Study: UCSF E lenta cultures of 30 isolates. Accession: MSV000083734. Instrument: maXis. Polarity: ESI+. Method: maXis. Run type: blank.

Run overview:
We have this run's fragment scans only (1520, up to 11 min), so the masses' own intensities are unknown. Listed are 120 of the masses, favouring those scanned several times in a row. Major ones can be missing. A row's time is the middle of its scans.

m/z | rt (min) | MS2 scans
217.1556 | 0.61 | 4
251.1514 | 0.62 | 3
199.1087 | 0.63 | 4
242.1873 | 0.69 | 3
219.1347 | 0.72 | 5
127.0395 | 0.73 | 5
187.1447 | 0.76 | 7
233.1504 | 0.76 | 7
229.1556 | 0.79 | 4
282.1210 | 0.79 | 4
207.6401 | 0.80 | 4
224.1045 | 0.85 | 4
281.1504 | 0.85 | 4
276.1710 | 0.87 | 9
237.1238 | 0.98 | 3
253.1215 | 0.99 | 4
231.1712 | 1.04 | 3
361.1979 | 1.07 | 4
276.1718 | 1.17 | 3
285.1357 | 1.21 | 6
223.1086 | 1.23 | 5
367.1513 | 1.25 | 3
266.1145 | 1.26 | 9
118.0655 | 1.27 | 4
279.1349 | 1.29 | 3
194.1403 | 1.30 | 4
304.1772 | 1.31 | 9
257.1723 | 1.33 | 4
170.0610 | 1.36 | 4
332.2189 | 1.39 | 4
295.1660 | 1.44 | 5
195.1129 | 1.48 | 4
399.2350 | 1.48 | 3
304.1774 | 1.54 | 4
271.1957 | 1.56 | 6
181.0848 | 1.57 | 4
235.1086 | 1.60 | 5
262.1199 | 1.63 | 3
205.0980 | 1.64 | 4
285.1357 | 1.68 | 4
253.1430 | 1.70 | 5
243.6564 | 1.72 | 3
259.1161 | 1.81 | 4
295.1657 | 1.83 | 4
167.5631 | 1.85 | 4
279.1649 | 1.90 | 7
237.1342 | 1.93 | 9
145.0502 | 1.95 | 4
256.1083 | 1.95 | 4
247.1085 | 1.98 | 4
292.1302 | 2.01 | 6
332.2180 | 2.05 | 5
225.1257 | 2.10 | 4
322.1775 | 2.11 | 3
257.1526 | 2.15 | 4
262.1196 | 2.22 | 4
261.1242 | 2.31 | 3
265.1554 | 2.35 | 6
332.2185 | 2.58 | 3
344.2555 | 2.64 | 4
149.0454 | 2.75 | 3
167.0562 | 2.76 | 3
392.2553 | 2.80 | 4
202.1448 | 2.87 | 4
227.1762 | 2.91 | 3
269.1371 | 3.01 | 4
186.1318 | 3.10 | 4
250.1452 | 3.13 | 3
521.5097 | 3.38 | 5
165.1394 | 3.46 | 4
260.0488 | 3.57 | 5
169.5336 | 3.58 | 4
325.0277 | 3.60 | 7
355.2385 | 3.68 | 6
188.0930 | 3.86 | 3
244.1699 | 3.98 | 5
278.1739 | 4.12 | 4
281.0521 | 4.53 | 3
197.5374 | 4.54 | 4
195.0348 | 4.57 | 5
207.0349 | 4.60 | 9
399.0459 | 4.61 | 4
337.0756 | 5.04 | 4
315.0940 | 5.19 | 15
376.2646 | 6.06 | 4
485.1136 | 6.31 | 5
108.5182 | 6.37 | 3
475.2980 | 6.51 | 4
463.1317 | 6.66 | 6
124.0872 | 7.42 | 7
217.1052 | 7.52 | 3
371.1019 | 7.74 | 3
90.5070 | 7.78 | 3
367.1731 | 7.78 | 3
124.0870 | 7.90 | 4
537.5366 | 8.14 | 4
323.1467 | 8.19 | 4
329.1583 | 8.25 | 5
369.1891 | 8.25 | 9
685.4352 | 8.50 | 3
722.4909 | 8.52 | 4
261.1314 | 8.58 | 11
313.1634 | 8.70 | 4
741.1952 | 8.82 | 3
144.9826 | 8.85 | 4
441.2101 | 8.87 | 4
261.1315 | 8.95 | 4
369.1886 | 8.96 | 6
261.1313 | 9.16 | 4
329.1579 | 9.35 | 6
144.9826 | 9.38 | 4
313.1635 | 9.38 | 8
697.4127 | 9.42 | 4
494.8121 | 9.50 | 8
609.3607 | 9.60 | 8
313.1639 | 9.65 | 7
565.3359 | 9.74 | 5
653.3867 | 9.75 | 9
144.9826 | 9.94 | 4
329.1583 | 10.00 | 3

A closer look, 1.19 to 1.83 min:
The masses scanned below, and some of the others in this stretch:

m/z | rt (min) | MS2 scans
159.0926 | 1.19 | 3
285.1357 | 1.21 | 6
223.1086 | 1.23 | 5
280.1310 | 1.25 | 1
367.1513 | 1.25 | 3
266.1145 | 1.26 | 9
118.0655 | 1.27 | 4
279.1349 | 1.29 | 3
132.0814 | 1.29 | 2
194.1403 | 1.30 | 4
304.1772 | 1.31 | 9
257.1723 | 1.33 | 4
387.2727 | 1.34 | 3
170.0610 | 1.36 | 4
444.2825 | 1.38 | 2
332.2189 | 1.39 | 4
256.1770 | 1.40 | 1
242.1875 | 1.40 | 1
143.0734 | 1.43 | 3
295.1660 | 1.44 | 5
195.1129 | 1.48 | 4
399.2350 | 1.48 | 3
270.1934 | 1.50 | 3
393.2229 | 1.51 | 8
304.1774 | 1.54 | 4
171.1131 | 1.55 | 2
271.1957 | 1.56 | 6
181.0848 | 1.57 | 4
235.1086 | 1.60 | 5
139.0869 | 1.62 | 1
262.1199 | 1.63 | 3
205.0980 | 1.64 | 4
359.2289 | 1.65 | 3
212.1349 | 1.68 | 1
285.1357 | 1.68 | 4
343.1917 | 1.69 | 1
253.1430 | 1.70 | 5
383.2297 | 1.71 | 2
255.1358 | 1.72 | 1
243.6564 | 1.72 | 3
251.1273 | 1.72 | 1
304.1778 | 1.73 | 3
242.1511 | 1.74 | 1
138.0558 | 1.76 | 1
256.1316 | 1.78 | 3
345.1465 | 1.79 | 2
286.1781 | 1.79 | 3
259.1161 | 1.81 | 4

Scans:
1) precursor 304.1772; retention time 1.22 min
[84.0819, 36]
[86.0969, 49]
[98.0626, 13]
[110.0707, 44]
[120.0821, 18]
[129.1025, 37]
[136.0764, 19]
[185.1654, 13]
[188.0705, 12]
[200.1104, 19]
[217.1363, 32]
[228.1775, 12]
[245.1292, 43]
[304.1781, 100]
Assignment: Tentatively N=C(N)NCCCC1NC(=O)C(Cc2ccccc2)NC1=O or a related isomer (C15H21N5O2, [M+H]+). (p = 0.67) Class: Carboxylic acids and derivatives. This scan alone may not settle the call.

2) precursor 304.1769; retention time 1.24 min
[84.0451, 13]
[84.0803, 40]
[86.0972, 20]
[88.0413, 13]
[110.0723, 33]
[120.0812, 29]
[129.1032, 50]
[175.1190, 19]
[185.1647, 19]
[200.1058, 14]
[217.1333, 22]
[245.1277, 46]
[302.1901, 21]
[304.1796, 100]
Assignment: Tentatively N=C(N)NCCCC1NC(=O)C(Cc2ccccc2)NC1=O or a related isomer (C15H21N5O2, [M+H]+). (p = 0.64) Class: Carboxylic acids and derivatives. This scan alone may not settle the call.

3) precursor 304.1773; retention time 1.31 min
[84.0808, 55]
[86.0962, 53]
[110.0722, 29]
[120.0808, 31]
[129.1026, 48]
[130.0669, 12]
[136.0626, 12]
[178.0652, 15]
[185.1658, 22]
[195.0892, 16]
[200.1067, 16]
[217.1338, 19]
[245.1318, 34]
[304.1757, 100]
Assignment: Tentatively N=C(N)NCCCC1NC(=O)C(Cc2ccccc2)NC1=O or a related isomer (C15H21N5O2, [M+H]+). (p = 0.69) Class: Carboxylic acids and derivatives. This scan alone may not settle the call.

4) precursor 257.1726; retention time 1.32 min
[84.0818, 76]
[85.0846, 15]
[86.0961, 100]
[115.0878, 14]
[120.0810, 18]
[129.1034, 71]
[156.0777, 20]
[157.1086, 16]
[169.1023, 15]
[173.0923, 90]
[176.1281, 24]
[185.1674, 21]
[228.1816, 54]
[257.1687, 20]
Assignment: Fragments with one fitting formula: 157.1086 C6H13N4O+, 120.0810 C8H10N+, 86.0961 C5H12N+. Often a marker: 120.0810 (phenylalanine immonium), 86.0961 (leucine or isoleucine immonium); isomers are possible. Ranked ion formulas (unconfirmed): C10H21N6O2+ 0.19. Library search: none.

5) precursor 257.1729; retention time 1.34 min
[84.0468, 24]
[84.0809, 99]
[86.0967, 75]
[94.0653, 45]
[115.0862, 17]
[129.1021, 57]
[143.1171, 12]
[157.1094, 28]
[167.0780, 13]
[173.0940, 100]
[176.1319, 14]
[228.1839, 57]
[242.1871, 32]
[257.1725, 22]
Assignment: Fragments with one fitting formula: 94.0653 C6H8N+, 86.0967 C5H12N+, 84.0809 C5H10N+. Often a marker: 86.0967 (leucine or isoleucine immonium), 84.0809 (lysine or pipecolate immonium); isomers are possible. No formula scored well. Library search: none.

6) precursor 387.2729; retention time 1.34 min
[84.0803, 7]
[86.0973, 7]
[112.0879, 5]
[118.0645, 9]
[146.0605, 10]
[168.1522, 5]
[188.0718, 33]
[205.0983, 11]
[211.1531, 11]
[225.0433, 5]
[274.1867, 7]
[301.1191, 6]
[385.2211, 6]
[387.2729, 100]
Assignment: Peaks explained: 274.1867 C11H24N5O3+, 205.0983 C11H13N2O2+, 188.0718 C11H10NO2+, 146.0605 C9H8NO+, 86.0973 C5H12N+, 84.0803 C5H10N+. Ion C17H35N6O4+, likely [M+H]+ of C17H34N6O4; structure open. (p = 0.89) Class: Polypeptides.

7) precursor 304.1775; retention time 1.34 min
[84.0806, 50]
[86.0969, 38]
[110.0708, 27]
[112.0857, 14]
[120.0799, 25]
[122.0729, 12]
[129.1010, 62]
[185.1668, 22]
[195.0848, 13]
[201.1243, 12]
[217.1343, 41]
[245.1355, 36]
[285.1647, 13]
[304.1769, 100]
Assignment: Peaks explained: 217.1343 C13H17N2O+, 86.0969 C5H12N+, 84.0806 C5H10N+. Best ion formula, uncertain: C15H22N5O2+. (p = 0.56)

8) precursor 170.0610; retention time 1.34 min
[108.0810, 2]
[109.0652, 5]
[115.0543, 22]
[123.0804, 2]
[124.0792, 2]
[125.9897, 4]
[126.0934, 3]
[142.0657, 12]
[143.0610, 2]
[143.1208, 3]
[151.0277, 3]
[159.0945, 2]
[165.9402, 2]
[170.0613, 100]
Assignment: Precursor loses CO to 142.0657. Fragment formulas: 142.0657 C10H8N+, 115.0543 C9H7+. Best ion formula, uncertain: C11H8NO+. (p = 0.87)

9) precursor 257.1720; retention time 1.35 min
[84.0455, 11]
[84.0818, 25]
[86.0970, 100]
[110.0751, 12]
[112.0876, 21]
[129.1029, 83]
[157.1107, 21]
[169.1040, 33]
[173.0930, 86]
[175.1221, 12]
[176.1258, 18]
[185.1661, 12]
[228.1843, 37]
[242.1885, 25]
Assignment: No formula scored well. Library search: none.

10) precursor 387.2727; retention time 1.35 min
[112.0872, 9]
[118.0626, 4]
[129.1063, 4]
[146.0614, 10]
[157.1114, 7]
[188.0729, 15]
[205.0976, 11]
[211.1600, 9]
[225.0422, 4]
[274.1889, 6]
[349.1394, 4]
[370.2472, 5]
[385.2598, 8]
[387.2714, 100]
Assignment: Precursor loses NH3 to 370.2472. Ion C17H35N6O4+, likely [M+H]+ of C17H34N6O4; structure open. This scan alone may not settle the call. (p = 0.84)

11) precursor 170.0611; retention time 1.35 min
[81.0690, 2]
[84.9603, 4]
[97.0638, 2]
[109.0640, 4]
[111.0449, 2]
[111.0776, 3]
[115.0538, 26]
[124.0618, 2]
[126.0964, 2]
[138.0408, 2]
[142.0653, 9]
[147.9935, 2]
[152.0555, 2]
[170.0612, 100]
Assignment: Precursor loses CO to 142.0653. Fragment formulas: 142.0653 C10H8N+, 115.0538 C9H7+. Ion C11H8NO+, likely [M+H]+ of C11H7NO; structure open. (p = 0.82)

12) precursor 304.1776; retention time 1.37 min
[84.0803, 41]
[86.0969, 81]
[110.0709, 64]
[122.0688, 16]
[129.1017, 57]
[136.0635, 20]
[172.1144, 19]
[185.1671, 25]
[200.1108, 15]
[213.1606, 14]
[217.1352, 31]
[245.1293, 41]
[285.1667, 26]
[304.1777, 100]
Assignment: Tentatively N=C(N)NCCCC1NC(=O)C(Cc2ccccc2)NC1=O or a related isomer (C15H21N5O2, [M+H]+). (p = 0.68) Class: Carboxylic acids and derivatives. This scan alone may not settle the call.

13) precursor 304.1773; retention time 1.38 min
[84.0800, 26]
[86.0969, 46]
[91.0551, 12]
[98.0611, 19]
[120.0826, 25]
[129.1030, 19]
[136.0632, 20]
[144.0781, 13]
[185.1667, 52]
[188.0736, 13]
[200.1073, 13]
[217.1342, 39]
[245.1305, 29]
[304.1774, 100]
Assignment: The ion is C15H22N5O2+. (p = 0.94) Class: Carboxylic acids and derivatives. This scan alone may not settle the call.

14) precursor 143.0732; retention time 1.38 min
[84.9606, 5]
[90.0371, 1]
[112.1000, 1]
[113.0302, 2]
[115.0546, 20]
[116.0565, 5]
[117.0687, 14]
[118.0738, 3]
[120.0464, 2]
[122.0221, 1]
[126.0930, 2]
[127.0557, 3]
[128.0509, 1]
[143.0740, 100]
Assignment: Fragments with one fitting formula: 128.0509 C9H6N+, 127.0557 C10H7+, 115.0546 C9H7+. No formula scored well. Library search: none.

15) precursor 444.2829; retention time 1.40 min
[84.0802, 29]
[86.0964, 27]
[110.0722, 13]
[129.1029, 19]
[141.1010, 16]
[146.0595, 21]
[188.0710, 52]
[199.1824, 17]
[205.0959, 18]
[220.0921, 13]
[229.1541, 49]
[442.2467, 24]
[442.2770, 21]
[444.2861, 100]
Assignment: Ion C20H38N5O6+, likely [M+H]+ of C20H37N5O6; structure open. This scan alone may not settle the call. (p = 0.90)

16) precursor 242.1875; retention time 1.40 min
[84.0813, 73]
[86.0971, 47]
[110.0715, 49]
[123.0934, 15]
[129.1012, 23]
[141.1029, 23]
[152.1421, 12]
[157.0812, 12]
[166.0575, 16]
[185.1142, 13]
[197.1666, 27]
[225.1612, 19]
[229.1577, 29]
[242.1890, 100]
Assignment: Precursor loses NH3 to 225.1612, CH3NO to 197.1666. Best ion formula, uncertain: C12H24N3O2+. (p = 0.84) Class: Carboxylic acids and derivatives.

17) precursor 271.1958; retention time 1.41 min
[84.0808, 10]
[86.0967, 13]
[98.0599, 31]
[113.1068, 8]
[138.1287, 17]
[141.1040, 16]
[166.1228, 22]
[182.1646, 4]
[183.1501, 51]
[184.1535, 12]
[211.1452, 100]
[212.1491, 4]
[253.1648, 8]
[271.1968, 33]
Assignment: Fragments with one fitting formula: 138.1287 C9H16N+, 113.1068 C6H13N2+, 86.0967 C5H12N+, 84.0808 C5H10N+. No formula scored well. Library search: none.

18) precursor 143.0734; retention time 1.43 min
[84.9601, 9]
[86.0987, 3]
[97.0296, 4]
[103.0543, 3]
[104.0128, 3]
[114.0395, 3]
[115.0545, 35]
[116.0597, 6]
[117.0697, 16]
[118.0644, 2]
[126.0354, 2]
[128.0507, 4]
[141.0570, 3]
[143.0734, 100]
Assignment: Fragments with one fitting formula: 128.0507 C9H6N+, 115.0545 C9H7+, 103.0543 C8H7+, 97.0296 C5H5O2+. No formula scored well. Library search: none.

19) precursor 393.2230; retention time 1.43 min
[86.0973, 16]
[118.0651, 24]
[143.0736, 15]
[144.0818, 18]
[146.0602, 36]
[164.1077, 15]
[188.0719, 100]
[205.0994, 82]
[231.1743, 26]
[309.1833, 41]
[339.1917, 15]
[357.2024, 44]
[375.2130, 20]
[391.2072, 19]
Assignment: Precursor loses H2O to 375.2130, 2 H2O to 357.2024, 3 H2O to 339.1917. Best ion formula, uncertain: C17H33N2O8+. This scan alone may not settle the call. (p = 0.79)

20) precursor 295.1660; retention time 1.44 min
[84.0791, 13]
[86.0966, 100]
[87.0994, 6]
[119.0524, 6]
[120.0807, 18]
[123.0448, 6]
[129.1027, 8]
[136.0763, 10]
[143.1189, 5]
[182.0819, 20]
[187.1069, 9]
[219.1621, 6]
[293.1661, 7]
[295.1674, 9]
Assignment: Assigned ions: 182.0819 C9H12NO3+, 136.0763 C8H10NO+, 129.1027 C6H13N2O+, 123.0448 C7H7O2+, 120.0807 C8H10N+, 86.0966 C5H12N+. Tentatively H-Leu-Tyr-OH, CC(C)CC(N)C(=O)NC(Cc1ccc(O)cc1)C(=O)O or a related isomer (C15H22N2O4, [M+H]+). (p = 0.63) Class: Carboxylic acids and derivatives.

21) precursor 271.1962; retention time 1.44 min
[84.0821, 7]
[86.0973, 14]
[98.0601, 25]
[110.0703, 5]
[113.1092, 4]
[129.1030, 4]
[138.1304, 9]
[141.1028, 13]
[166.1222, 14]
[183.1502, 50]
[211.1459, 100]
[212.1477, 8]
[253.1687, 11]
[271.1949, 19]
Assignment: Best ion formula, uncertain: C12H24N5O2+. What was isolated is the M+1 isotope of that ion. (p = 0.65)

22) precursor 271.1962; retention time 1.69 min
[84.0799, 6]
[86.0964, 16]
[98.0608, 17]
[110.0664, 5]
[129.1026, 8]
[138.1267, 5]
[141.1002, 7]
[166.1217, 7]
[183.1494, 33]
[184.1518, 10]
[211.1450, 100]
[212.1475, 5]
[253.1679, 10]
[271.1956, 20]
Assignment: Fragments with one fitting formula: 86.0964 C5H12N+. Often a marker: 86.0964 (leucine or isoleucine immonium); isomers are possible. No formula scored well. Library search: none.

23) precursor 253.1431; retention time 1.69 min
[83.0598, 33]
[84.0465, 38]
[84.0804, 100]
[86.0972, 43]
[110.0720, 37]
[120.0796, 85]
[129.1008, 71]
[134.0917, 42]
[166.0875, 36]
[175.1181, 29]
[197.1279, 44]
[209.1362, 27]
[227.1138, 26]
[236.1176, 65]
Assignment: Precursor loses NH3 to 236.1176. Fragments with one fitting formula: 86.0972 C5H12N+, 84.0804 C5H10N+. Often a marker: 86.0972 (leucine or isoleucine immonium), 84.0804 (lysine or pipecolate immonium); isomers are possible. No formula scored well. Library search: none.

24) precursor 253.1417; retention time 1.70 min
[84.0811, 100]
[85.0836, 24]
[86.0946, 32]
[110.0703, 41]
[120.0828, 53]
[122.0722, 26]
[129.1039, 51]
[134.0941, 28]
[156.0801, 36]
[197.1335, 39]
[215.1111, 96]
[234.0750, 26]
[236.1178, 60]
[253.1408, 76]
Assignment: Fragments with one fitting formula: 84.0811 C5H10N+. Often a marker: 84.0811 (lysine or pipecolate immonium); isomers are possible. No formula scored well. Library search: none.

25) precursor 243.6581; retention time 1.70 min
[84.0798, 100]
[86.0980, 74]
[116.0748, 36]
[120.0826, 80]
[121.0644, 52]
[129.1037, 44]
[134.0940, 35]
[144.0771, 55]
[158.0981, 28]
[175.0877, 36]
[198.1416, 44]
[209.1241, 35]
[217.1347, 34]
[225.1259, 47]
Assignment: No formula scored well. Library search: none.

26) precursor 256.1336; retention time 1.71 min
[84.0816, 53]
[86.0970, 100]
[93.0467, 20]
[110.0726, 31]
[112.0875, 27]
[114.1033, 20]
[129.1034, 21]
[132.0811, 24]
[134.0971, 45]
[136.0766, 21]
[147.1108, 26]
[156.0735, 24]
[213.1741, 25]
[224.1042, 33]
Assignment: Ranked ion formulas (unconfirmed): C16H18NO2+ 0.85. Top candidate: [M+H]+ of C16H17NO2. Under C16H18NO2+: assigned product ions: 134.0971 C9H12N+, 86.0970 C5H12N+, 84.0816 C5H10N+. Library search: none.

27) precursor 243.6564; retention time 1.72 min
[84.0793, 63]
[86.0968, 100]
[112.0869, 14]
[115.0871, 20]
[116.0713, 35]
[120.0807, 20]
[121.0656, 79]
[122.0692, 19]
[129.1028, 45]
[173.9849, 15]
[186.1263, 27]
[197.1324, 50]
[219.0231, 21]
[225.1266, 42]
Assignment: No formula scored well. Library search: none.

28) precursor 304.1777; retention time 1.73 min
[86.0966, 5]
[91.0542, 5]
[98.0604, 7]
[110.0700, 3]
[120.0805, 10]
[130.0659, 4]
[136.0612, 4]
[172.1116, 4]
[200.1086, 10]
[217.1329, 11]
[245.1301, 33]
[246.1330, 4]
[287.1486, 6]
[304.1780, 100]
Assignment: Assigned product ions: 245.1301 C14H17N2O2+, 200.1086 C13H14NO+, 120.0805 C8H10N+. [M+H]+ of C15H21N5O2; probably N=C(N)NCCCC1NC(=O)C(Cc2ccccc2)NC1=O or a near isomer. (p = 0.73) Class: Carboxylic acids and derivatives.

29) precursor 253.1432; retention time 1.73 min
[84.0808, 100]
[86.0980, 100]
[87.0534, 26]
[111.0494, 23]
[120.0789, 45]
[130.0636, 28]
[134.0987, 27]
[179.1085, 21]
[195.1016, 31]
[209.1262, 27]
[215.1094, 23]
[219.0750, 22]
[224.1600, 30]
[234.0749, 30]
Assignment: Fragments with one fitting formula: 84.0808 C5H10N+. Often a marker: 84.0808 (lysine or pipecolate immonium); isomers are possible. No formula scored well. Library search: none.

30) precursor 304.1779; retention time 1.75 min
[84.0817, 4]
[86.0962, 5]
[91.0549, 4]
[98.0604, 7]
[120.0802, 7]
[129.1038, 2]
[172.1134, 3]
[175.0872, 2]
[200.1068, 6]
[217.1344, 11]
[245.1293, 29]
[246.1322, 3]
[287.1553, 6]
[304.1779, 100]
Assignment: Peaks explained: 245.1293 C14H17N2O2+, 217.1344 C13H17N2O+, 200.1068 C13H14NO+, 120.0802 C8H10N+, 98.0604 C5H8NO+, 86.0962 C5H12N+. [M+H]+ of C15H21N5O2; probably N=C(N)NCCCC1NC(=O)C(Cc2ccccc2)NC1=O or a near isomer. (p = 0.73) Class: Carboxylic acids and derivatives.

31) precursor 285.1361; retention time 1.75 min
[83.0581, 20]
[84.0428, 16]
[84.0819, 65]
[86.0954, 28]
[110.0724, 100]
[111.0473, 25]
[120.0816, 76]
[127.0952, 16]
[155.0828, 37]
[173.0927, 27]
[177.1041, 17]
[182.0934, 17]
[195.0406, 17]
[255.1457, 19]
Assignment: Fragments with one fitting formula: 120.0816 C8H10N+, 84.0819 C5H10N+. Often a marker: 120.0816 (phenylalanine immonium), 84.0819 (lysine or pipecolate immonium); isomers are possible. Ranked ion formulas (unconfirmed): C15H17N4O2+ 0.13. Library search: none.

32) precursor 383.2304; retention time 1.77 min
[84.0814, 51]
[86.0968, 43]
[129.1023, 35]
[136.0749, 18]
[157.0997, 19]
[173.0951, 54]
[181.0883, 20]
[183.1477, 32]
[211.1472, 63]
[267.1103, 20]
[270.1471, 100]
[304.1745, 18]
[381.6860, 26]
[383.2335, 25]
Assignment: Best ion formula, uncertain: C18H31N4O5+. This scan alone may not settle the call. (p = 0.74)

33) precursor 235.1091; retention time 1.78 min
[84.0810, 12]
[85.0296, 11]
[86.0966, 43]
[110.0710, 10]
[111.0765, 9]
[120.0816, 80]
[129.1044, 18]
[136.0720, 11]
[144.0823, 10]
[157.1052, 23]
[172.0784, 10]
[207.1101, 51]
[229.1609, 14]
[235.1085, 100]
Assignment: Peaks explained: 144.0823 C10H10N+, 120.0816 C8H10N+, 85.0296 C4H5O2+, 84.0810 C5H10N+. Ion C12H15N2O3+, likely [M+H]+ of C12H14N2O3; structure open.

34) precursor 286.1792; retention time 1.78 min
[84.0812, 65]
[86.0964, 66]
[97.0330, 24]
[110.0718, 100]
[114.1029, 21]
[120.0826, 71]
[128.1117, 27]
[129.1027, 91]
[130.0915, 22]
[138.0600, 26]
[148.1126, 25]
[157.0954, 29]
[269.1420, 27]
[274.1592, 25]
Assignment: Fragments with one fitting formula: 148.1126 C10H14N+, 86.0964 C5H12N+, 84.0812 C5H10N+. Often a marker: 86.0964 (leucine or isoleucine immonium), 84.0812 (lysine or pipecolate immonium); isomers are possible. No formula scored well. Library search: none.

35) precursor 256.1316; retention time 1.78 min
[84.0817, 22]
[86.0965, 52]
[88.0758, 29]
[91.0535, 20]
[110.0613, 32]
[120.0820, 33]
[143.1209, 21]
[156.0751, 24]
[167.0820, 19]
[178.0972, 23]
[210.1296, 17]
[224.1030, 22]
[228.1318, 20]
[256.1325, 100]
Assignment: Fragments with one fitting formula: 120.0820 C8H10N+, 110.0613 C6H8NO+, 88.0758 C4H10NO+, 86.0965 C5H12N+, 84.0817 C5H10N+. Often a marker: 120.0820 (phenylalanine immonium), 86.0965 (leucine or isoleucine immonium), 84.0817 (lysine or pipecolate immonium); isomers are possible. No formula scored well. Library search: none.

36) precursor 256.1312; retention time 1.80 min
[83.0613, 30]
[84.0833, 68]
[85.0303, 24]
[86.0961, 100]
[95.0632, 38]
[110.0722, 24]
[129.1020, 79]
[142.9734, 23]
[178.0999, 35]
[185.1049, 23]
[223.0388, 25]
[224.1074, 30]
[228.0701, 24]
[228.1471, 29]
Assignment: Precursor loses C6H10O4 to 110.0722. Fragments with one fitting formula: 86.0961 C5H12N+, 83.0613 C4H7N2+. Often a marker: 86.0961 (leucine or isoleucine immonium); isomers are possible. No formula scored well. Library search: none.

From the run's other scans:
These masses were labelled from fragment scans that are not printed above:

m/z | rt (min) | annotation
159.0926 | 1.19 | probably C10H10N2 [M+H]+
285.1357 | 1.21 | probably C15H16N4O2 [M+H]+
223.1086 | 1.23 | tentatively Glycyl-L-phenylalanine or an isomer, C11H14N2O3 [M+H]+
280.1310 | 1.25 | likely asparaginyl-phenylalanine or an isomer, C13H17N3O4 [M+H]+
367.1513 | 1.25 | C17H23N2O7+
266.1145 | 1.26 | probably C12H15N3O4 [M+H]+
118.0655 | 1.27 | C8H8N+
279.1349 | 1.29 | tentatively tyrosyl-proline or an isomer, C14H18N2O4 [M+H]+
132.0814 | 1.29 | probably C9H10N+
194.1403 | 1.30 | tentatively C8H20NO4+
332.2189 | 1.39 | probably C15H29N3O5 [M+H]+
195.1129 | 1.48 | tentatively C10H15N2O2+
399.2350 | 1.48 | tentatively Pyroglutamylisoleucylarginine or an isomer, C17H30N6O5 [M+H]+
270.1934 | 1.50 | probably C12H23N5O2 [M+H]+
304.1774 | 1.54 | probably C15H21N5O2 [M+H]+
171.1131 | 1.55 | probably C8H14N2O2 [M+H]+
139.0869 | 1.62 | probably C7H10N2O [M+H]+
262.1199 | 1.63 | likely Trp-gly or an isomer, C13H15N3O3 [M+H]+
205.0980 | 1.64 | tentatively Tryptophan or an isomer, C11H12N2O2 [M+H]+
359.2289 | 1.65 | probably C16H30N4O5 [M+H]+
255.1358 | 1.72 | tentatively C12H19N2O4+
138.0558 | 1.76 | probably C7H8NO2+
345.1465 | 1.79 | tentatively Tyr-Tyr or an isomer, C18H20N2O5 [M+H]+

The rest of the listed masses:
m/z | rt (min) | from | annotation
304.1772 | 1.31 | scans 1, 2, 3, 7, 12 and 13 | tentatively N=C(N)NCCCC1NC(=O)C(Cc2ccccc2)NC1=O or an isomer, C15H21N5O2 [M+H]+
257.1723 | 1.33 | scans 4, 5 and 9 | unassigned
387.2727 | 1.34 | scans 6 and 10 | probably C17H34N6O4 [M+H]+
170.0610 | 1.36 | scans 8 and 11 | probably C11H7NO [M+H]+
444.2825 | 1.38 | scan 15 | probably C20H37N5O6 [M+H]+
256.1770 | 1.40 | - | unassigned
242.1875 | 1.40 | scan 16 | tentatively C12H24N3O2+
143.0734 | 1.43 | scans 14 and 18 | unassigned
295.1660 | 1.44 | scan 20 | tentatively H-Leu-Tyr-OH or an isomer, C15H22N2O4 [M+H]+
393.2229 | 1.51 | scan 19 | tentatively C17H33N2O8+
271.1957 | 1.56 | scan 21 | perhaps an isotope peak of C12H24N5O2+
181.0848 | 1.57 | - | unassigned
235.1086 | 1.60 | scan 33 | probably C12H14N2O3 [M+H]+
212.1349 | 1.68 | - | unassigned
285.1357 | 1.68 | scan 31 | unassigned
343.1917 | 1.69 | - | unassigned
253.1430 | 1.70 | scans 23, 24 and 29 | unassigned
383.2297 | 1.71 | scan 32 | tentatively C18H31N4O5+
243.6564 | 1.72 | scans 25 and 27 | unassigned
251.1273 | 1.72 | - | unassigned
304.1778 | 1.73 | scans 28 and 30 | likely N=C(N)NCCCC1NC(=O)C(Cc2ccccc2)NC1=O or an isomer, C15H21N5O2 [M+H]+
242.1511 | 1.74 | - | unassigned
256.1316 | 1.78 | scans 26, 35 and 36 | unassigned
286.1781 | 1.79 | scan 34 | unassigned
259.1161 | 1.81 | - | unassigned